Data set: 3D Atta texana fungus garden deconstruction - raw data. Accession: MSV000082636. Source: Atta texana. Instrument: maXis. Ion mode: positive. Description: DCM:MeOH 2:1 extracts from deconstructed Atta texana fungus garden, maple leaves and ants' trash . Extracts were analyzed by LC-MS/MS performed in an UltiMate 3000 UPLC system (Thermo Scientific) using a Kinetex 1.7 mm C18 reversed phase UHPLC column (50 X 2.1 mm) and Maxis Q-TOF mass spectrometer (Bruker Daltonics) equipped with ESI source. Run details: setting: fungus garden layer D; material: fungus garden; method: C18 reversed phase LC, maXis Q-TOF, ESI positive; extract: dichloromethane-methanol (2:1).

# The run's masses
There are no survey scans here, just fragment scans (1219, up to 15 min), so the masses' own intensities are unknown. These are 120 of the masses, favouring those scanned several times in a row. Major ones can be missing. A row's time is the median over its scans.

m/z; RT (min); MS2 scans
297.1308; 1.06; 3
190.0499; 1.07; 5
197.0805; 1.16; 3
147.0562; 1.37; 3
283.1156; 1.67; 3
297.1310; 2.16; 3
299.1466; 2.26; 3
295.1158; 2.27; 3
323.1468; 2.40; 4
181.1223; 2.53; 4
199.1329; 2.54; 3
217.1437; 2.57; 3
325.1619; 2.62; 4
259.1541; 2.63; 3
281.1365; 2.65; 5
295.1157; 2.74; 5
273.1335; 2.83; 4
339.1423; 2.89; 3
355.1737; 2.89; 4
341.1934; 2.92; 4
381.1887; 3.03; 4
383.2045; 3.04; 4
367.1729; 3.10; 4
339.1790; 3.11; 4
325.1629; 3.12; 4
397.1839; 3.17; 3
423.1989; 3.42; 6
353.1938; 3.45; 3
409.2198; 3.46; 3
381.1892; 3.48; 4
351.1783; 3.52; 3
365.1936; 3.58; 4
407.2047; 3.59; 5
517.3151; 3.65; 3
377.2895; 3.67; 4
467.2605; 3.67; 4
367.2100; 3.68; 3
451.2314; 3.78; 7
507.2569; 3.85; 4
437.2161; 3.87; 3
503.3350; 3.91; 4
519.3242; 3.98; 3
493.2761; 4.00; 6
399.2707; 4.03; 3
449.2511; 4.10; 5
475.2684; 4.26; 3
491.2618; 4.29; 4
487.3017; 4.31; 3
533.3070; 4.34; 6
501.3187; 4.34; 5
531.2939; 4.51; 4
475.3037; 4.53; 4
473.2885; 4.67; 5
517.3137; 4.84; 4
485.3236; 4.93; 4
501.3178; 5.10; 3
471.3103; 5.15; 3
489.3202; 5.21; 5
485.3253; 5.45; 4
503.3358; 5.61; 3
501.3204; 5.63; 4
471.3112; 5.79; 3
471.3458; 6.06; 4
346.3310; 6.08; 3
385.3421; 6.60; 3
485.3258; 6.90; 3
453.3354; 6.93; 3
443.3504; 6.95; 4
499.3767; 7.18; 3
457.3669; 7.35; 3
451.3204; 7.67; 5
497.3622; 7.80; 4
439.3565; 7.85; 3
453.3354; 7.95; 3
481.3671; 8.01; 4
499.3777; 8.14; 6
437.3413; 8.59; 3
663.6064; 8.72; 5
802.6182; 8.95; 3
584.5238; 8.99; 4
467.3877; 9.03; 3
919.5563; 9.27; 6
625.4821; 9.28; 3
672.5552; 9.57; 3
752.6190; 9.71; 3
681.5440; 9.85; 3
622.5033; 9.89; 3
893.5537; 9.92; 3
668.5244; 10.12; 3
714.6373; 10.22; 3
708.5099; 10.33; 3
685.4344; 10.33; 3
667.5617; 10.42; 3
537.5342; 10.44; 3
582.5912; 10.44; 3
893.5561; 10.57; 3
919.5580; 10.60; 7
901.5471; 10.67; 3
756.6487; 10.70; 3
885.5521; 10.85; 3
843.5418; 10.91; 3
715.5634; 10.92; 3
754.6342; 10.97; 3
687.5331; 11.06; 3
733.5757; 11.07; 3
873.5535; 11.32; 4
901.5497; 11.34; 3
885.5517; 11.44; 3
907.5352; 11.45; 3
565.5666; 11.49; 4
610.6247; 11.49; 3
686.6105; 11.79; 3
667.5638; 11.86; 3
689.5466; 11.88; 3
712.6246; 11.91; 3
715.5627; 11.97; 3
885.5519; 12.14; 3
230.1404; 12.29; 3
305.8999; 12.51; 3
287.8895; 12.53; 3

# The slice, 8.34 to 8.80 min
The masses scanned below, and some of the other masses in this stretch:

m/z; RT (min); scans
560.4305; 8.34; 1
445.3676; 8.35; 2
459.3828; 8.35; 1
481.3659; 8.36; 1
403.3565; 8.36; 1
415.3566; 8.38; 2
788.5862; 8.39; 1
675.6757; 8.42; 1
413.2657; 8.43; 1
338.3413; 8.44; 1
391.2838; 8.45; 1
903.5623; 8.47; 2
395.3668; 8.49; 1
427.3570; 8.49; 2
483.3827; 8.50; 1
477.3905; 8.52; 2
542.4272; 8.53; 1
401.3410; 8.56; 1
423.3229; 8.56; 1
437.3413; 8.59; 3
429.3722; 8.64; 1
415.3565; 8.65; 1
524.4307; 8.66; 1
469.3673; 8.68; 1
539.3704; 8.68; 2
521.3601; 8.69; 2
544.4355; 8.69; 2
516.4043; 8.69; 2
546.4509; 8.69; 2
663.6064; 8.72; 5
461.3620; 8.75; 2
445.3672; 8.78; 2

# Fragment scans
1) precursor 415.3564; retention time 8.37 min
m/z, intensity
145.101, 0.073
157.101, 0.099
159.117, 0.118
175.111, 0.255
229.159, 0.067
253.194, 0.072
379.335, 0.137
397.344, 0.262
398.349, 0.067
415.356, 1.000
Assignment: Ion formula C28H47O2+; adduct and structure open. Class: Steroids and steroid derivatives.
Fragment ions:
  415.356 precursor
  397.344 C28H45O+ loss of H2O
  379.335 C28H43+ loss of 2 H2O
  229.159 C16H21O+
  175.111 C12H15O+
  159.117 C12H15+
  157.101 C12H13+

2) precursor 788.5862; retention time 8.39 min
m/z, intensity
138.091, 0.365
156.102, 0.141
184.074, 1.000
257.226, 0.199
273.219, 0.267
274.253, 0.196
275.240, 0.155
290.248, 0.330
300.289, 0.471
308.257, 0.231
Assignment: Low-mass fragments fit 156.102 C8H14NO2+, 138.091 C8H12NO+.

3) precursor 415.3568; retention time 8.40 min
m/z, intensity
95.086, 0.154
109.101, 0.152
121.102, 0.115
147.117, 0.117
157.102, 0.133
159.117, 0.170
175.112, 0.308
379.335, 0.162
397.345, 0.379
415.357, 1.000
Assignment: C28H47O2+; most likely C28H46O2 as [M+H]+. No structure assigned. Class: Steroids and steroid derivatives.
Ranked candidates for C28H46O2 [M+H]+:
  CC(C)C(C)CCC(C)C1CCC2C3C(C=O)=C4CC(O)CCC4(C)C3CCC12C 0.17
  7-Ketocampesterol, CC(C)C(C)CCC(C)C1CCC2C3C(=O)C=C4CC(O)CCC4(C)C3CCC12C 0.12
  CCC(CCCC1CCC2C3C(=O)C=C4CC(O)CCC4(C)C3CCC12C)C(C)C 0.03
  not listed 0.68
Fragment ions:
  415.357 precursor
  397.345 C28H45O+ loss of H2O
  379.335 C28H43+ loss of 2 H2O
  175.112 C12H15O+
  159.117 C12H15+
  157.102 C12H13+
  109.101 C8H13+
  95.086 C7H11+

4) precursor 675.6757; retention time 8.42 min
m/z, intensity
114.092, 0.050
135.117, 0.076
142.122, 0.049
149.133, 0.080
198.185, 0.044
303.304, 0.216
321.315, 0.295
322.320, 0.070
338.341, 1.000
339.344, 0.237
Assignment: Ion formula C44H87N2O2+; adduct and structure open. Class: Fatty Acyls.
Fragment ions:
  338.341 C22H44NO+
  321.315 C22H41O+
  303.304 C22H39+
  198.185 C12H24NO+
  142.122 C8H16NO+
  114.092 C6H12NO+

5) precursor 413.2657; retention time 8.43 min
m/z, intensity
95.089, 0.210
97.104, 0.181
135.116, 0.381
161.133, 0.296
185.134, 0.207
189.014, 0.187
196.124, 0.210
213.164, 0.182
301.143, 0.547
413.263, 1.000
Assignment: Low-mass fragments fit 161.133 C12H17+.

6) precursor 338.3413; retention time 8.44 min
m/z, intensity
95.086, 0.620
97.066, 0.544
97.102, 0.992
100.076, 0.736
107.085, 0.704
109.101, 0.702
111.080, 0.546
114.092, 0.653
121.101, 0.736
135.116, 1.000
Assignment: Tentatively the lipid FA 22:1 amide (C22H43NO, [M+H]+).
Fragment ions:
  114.092 C6H12NO+
  111.080 C7H11O+
  109.101 C8H13+
  107.085 C8H11+
  100.076 C5H10NO+
  97.066 C6H9O+
  95.086 C7H11+

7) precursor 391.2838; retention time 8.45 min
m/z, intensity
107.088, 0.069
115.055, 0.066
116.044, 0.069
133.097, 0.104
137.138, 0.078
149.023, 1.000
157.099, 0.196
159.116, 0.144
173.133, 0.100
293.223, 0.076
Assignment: C24H39O4+; most likely C24H38O4 as [M+H]+. No structure assigned. Class: Benzene and substituted derivatives.
Ranked candidates for C24H38O4 [M+H]+:
  Dioctyl Phthalate, CCCCCCCCOC(=O)c1ccccc1C(=O)OCCCCCCCC 0.04
  Diisooctyl phthalate, CC(C)CCCCCOC(=O)c1ccccc1C(=O)OCCCCCC(C)C 0.04
  Di-n-2-propylpentylphthalate, CCCC(CCC)COC(=O)c1ccccc1C(=O)OCC(CCC)CCC 0.03
  not listed 0.89
Fragment ions:
  159.116 C12H15+
  149.023 C8H5O3+

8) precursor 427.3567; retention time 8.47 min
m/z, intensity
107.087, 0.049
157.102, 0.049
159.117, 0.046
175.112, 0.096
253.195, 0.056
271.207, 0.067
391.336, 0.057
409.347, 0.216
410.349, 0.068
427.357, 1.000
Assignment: C29H47O2+; most likely C29H46O2 as [M+H]+. No structure assigned. Class: Steroids and steroid derivatives.
Fragment ions:
  427.357 precursor
  409.347 C29H45O+ loss of H2O
  391.336 C29H43+ loss of 2 H2O
  253.195 C19H25+
  175.112 C12H15O+
  159.117 C12H15+
  157.102 C12H13+

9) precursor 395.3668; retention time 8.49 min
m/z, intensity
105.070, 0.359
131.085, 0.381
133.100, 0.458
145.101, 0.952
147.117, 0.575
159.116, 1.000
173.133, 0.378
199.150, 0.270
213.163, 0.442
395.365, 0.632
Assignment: Best ion formula, uncertain: C29H47+. Class: Steroids and steroid derivatives.
Ranked candidates:
  Ikshusterol, CCC(CCC(C)C1CCC2C3C(O)C=C4CC(O)CCC4(C)C3CCC12C)C(C)C as [M+H-2H2O]+ 0.19
  Stigmast-4-ene-3,6-diol, CCC(CCC(C)C1CCC2C3CC(O)C4=CC(O)CCC4(C)C3CCC12C)C(C)C as [M+H-2H2O]+ 0.04
  CCC(CCC(C)C1CCC2C3C=CC4=CC=CCC4(C)C3CCC12C)C(C)C as [M+H]+ 0.04
  not listed 0.73
Fragment ions:
  395.365 precursor
  213.163 C16H21+
  173.133 C13H17+
  159.116 C12H15+
  131.085 C10H11+
  105.070 C8H9+

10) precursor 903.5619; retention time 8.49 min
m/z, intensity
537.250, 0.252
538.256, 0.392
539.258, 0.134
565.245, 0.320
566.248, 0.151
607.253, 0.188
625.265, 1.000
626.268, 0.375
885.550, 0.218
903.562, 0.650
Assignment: Best ion formula, uncertain: C55H75N4O7+. A better scan would help confirm this.
Fragment ions:
  903.562 precursor
  885.550 C55H73N4O6+ loss of H2O
  625.265 C35H37N4O7+
  607.253 C35H35N4O6+
  565.245 C33H33N4O5+
  537.250 C32H33N4O4+

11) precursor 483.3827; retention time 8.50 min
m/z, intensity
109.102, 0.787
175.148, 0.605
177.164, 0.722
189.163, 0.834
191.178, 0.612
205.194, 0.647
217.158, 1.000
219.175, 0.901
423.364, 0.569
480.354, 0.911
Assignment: C32H51O3+; most likely C32H50O3 as [M+H]+. No structure assigned. Class: Prenol lipids.
Fragment ions:
  423.364 C30H47O+ loss of C2H4O2
  219.175 C15H23O+
  217.158 C15H21O+
  205.194 C15H25+
  189.163 C14H21+
  177.164 C13H21+
  175.148 C13H19+

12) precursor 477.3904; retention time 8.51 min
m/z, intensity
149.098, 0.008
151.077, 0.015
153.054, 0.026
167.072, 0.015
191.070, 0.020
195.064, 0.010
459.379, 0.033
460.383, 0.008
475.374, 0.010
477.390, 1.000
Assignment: Mass differences fit H2O to 459.379.

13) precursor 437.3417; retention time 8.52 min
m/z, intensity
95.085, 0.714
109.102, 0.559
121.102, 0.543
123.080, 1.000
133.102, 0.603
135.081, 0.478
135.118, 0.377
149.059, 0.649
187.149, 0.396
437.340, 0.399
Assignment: Ion formula C30H45O2+; adduct and structure open.
Fragment ions:
  437.340 precursor
  187.149 C14H19+
  149.059 C9H9O2+
  135.081 C9H11O+
  123.080 C8H11O+
  95.085 C7H11+

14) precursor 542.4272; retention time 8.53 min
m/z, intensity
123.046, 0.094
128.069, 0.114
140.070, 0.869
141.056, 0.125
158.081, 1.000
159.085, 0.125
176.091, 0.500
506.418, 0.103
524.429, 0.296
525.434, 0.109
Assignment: Low-mass fragments fit 158.081 C7H12NO3+.

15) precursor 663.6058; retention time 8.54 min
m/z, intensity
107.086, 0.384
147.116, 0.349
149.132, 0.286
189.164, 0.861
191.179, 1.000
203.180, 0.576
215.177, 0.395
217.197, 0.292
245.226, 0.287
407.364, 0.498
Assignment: Ion formula C46H79O2+; adduct and structure open.
Fragment ions:
  245.226 C18H29+
  203.180 C15H23+
  191.179 C14H23+
  189.164 C14H21+
  149.132 C11H17+
  107.086 C8H11+

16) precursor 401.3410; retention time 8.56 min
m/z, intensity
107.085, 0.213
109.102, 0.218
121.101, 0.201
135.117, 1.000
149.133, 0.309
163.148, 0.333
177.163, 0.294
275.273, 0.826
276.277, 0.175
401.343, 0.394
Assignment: C27H45O2+; most likely C27H44O2 as [M+H]+. No structure assigned.
Fragment ions:
  401.343 precursor
  275.273 C20H35+
  177.163 C13H21+
  163.148 C12H19+
  149.133 C11H17+
  109.102 C8H13+
  107.085 C8H11+

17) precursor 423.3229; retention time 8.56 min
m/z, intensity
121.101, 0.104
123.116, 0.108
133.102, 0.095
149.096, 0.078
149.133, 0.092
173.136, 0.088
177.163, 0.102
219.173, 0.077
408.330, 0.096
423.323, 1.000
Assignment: Elutes with scan 16, and together they fit one molecule, C27H44O2, as [M+H]+ there and [M+Na]+ here. So this ion is probably C27H44NaO2+.
Fragment ions:
  423.323 precursor
  219.173 C15H23O+
  177.163 C13H21+
  149.133 C11H17+
  149.096 C10H13O+
  123.116 C9H15+

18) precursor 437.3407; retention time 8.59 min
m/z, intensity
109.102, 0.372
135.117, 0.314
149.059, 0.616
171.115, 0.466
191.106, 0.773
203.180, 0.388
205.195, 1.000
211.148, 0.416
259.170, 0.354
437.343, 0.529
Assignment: Ion formula C30H45O2+; adduct and structure open.
Fragment ions:
  437.343 precursor
  259.170 C17H23O2+
  211.148 C16H19+
  205.195 C15H25+
  203.180 C15H23+
  191.106 C12H15O2+
  149.059 C9H9O2+
  109.102 C8H13+

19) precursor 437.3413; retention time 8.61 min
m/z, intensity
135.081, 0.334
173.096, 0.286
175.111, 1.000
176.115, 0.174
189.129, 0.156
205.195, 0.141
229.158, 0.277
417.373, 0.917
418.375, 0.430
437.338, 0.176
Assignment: Best ion formula, uncertain: C30H45O2+.
Fragment ions:
  437.338 precursor
  229.158 C16H21O+
  205.195 C15H25+
  175.111 C12H15O+
  173.096 C12H13O+
  135.081 C9H11O+

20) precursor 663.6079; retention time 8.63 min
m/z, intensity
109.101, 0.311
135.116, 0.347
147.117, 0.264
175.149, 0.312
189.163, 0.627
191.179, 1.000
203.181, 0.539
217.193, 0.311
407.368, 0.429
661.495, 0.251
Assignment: Ion formula C46H79O2+; adduct and structure open.
Fragment ions:
  407.368 C30H47+
  191.179 C14H23+
  189.163 C14H21+
  175.149 C13H19+
  109.101 C8H13+

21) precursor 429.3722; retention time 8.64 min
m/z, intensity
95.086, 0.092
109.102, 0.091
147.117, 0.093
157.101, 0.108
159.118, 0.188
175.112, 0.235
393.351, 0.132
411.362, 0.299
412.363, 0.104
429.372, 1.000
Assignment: Tentatively CCC(CCC(C)C1CCC2C3C(=O)C=C4CC(O)CCC4(C)C3CCC12C)C(C)C or a related isomer (C29H48O2, [M+H]+). Class: Steroids and steroid derivatives.
Ranked candidates for C29H48O2 [M+H]+:
  CCC(CCC(C)C1CCC2C3C(=O)C=C4CC(O)CCC4(C)C3CCC12C)C(C)C 0.35
  CCC(CCC(C)C1CCC2C3C(C=O)=C4CC(O)CCC4(C)C3CCC12C)C(C)C 0.07
  Stigmastane-3,6-dione, CCC(CCC(C)C1CCC2C3CC(=O)C4CC(=O)CCC4(C)C3CCC12C)C(C)C 0.05
  not listed 0.53
Fragment ions:
  429.372 precursor
  411.362 C29H47O+ loss of H2O
  393.351 C29H45+ loss of 2 H2O
  175.112 C12H15O+
  159.118 C12H15+
  157.101 C12H13+
  95.086 C7H11+

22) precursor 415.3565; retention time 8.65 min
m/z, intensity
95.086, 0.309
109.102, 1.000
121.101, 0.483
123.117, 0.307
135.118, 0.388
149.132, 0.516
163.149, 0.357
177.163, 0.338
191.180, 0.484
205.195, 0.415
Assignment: C28H47O2+; most likely C28H46O2 as [M+H]+. No structure assigned.
Fragment ions:
  205.195 C15H25+
  191.180 C14H23+
  177.163 C13H21+
  163.149 C12H19+
  149.132 C11H17+
  123.117 C9H15+
  109.102 C8H13+

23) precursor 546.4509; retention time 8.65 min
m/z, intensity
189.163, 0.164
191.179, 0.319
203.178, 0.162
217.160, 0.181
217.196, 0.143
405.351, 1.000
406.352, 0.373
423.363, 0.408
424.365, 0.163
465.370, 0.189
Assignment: C34H60NO4+; most likely C34H56O4 as [M+NH4]+. No structure assigned. Much of the strong signal is not assigned to this ion.

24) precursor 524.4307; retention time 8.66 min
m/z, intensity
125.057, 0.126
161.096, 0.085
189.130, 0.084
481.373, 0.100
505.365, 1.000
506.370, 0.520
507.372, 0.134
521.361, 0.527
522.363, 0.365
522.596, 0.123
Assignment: Unknown.

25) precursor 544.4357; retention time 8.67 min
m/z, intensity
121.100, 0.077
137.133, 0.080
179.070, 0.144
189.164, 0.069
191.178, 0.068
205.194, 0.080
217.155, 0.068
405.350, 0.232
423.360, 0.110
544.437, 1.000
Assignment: Best ion formula, uncertain: C34H58NO4+. Class: Prenol lipids.
Fragment ions:
  544.437 precursor
  423.360 C30H47O+
  205.194 C15H25+
  189.164 C14H21+
  179.070 C10H11O3+
  137.133 C10H17+

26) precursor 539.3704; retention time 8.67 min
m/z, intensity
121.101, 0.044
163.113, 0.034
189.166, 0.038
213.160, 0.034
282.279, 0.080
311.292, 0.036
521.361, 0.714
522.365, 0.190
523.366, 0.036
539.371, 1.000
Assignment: Best ion formula, uncertain: C32H52NaO5+. A better scan would help confirm this.
Fragment ions:
  539.371 precursor
  521.361 C32H50NaO4+ loss of H2O
  163.113 C11H15O+

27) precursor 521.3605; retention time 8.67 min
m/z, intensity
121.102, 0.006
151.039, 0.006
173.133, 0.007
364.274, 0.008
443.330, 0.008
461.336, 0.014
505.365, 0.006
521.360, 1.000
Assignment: Ion formula C32H50NaO4+; adduct and structure open. A better scan would help confirm this.
Ranked candidates for C32H50O4 [M+Na]+:
  CC(=O)OC1CCC2(C)C(CCC3(C)C2CC=C2C4CC(C)(C)CCC4(C)CCC23C)C1(C)C(=O)O 0.29
  not listed 0.71
Fragment ions:
  521.360 precursor
  443.330 C32H43O+
  364.274 C24H37NaO+•
  173.133 C13H17+
  151.039 C8H7O3+

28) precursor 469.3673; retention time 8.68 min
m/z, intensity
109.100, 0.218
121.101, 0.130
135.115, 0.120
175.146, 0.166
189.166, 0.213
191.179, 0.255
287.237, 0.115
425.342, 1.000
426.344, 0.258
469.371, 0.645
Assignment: Low-mass fragments fit 109.100 C8H13+.

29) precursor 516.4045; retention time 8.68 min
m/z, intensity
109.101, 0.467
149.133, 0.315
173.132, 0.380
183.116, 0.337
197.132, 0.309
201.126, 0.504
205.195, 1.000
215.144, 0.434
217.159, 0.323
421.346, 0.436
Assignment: C32H54NO4+; most likely C32H50O4 as [M+NH4]+. No structure assigned.
Fragment ions:
  421.346 C30H45O+
  217.159 C15H21O+
  215.144 C15H19O+
  205.195 C15H25+
  197.132 C15H17+
  183.116 C14H15+
  173.132 C13H17+
  149.133 C11H17+
  109.101 C8H13+

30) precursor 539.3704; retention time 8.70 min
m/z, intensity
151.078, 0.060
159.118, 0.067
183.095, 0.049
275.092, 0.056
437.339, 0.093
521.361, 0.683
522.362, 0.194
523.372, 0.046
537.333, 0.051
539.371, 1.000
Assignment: Best ion formula, uncertain: C32H52NaO5+.
Fragment ions:
  539.371 precursor
  521.361 C32H50NaO4+ loss of H2O
  437.339 C28H46NaO2+
  159.118 C12H15+

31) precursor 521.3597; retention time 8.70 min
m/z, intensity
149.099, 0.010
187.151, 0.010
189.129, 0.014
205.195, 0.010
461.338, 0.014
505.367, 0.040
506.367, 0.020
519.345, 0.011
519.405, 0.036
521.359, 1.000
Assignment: Elutes with scan 29, and the two masses fit one molecule, C32H50O4, as [M+NH4]+ there and [M+Na]+ here. That would make the ion C32H50NaO4+.

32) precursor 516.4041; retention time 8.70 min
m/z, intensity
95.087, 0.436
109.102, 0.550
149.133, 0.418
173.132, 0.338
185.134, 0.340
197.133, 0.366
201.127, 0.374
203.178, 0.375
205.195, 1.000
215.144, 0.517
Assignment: C32H54NO4+; most likely C32H50O4 as [M+NH4]+. No structure assigned.
Fragment ions:
  205.195 C15H25+
  201.127 C14H17O+
  197.133 C15H17+
  173.132 C13H17+
  149.133 C11H17+
  109.102 C8H13+

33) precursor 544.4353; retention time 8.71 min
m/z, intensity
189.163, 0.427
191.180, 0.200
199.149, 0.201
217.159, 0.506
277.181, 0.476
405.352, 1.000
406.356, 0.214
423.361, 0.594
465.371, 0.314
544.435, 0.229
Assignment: Ion formula C34H58NO4+; adduct and structure open.
Fragment ions:
  544.435 precursor
  465.371 C32H49O2+
  423.361 C30H47O+
  277.181 C17H25O3+
  217.159 C15H21O+
  191.180 C14H23+
  189.163 C14H21+

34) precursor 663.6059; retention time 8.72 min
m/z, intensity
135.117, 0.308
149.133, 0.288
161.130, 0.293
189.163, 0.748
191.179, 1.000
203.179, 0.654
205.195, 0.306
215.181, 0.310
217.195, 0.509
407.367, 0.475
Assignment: Ion formula C46H79O2+; adduct and structure open.
Fragment ions:
  407.367 C30H47+
  217.195 C16H25+
  205.195 C15H25+
  203.179 C15H23+
  191.179 C14H23+
  189.163 C14H21+
  149.133 C11H17+

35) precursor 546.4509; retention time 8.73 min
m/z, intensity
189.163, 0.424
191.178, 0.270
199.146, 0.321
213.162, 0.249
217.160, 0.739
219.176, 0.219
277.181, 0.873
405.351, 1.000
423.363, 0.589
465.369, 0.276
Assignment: C34H60NO4+; most likely C34H56O4 as [M+NH4]+. No structure assigned.

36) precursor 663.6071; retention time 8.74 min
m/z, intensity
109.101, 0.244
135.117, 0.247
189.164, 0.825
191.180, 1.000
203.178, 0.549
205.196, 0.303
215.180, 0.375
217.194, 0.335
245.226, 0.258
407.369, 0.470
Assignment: Ion formula C46H79O2+; adduct and structure open.
Fragment ions:
  245.226 C18H29+
  217.194 C16H25+
  215.180 C16H23+
  205.196 C15H25+
  191.180 C14H23+
  189.164 C14H21+
  109.101 C8H13+

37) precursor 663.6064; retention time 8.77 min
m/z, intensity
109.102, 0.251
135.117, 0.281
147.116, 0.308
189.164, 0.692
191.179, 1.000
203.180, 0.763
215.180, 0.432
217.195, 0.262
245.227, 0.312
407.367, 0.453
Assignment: Ion formula C46H79O2+; adduct and structure open.
Fragment ions:
  407.367 C30H47+
  245.227 C18H29+
  217.195 C16H25+
  215.180 C16H23+
  203.180 C15H23+
  191.179 C14H23+
  189.164 C14H21+

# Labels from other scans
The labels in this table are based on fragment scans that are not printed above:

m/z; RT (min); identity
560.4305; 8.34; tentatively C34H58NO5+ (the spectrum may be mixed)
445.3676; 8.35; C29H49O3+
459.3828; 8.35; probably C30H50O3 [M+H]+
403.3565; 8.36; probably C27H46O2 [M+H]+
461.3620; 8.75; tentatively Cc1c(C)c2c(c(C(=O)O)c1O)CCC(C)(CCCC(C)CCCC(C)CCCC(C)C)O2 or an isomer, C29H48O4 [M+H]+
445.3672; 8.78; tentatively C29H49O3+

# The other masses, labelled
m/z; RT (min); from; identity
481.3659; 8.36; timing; probably [M+Na]+ of the molecule that gives 459.3828 (C30H50O3)
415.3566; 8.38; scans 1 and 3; probably C28H46O2 [M+H]+
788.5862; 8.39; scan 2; unassigned
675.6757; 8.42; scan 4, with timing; probably [2M+H]+ of the molecule that gives 338.3413 (tentatively FA 22:1 amide), usually a lab contaminant
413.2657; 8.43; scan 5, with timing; probably [M+Na]+ of the molecule that gives 391.2838 (C24H38O4)
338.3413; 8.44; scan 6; tentatively FA 22:1 amide, C22H43NO [M+H]+, usually a lab contaminant
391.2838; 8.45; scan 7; probably C24H38O4 [M+H]+
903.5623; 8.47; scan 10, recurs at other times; tentatively C55H75N4O7+ (perhaps background, or a peak's tail)
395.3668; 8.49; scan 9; tentatively C29H47+
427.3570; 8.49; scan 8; probably C29H46O2 [M+H]+
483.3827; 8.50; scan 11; probably C32H50O3 [M+H]+
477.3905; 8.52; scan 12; unassigned
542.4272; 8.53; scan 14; unassigned
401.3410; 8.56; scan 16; probably C27H44O2 [M+H]+
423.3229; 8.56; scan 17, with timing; probably [M+Na]+ of the molecule that gives 401.3410 (C27H44O2)
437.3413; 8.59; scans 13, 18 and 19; C30H45O2+
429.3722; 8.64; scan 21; tentatively CCC(CCC(C)C1CCC2C3C(=O)C=C4CC(O)CCC4(C)C3CCC12C)C(C)C or an isomer, C29H48O2 [M+H]+
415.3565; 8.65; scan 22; probably C28H46O2 [M+H]+
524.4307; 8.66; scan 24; unassigned
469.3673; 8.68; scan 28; unassigned
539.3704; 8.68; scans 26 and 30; tentatively C32H52NaO5+
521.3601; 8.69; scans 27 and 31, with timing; probably [M+Na]+ of the molecule that gives 516.4043 (C32H50O4)
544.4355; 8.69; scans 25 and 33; tentatively C34H58NO4+
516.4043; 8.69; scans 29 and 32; probably C32H50O4 [M+NH4]+
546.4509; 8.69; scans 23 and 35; probably C34H56O4 [M+NH4]+ (the spectrum may be mixed)
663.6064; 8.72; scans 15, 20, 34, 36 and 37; C46H79O2+

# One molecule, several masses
- At 8.35 min, 2 masses probably come from one molecule, C30H50O3: 459.3828 [M+H]+ and 481.3659 [M+Na]+.
- At 8.44 min, 2 masses probably come from one molecule, tentatively FA 22:1 amide (C22H43NO), usually a lab contaminant: 338.3413 [M+H]+ and 675.6757 [2M+H]+.
- At 8.45 min, 2 masses probably come from one molecule, C24H38O4: 391.2838 [M+H]+ and 413.2657 [M+Na]+.
- At 8.56 min, 2 masses probably come from one molecule, C27H44O2: 401.3410 [M+H]+ and 423.3229 [M+Na]+.
- At 8.69 min, 2 masses probably come from one molecule, C32H50O4: 516.4043 [M+NH4]+ and 521.3601 [M+Na]+.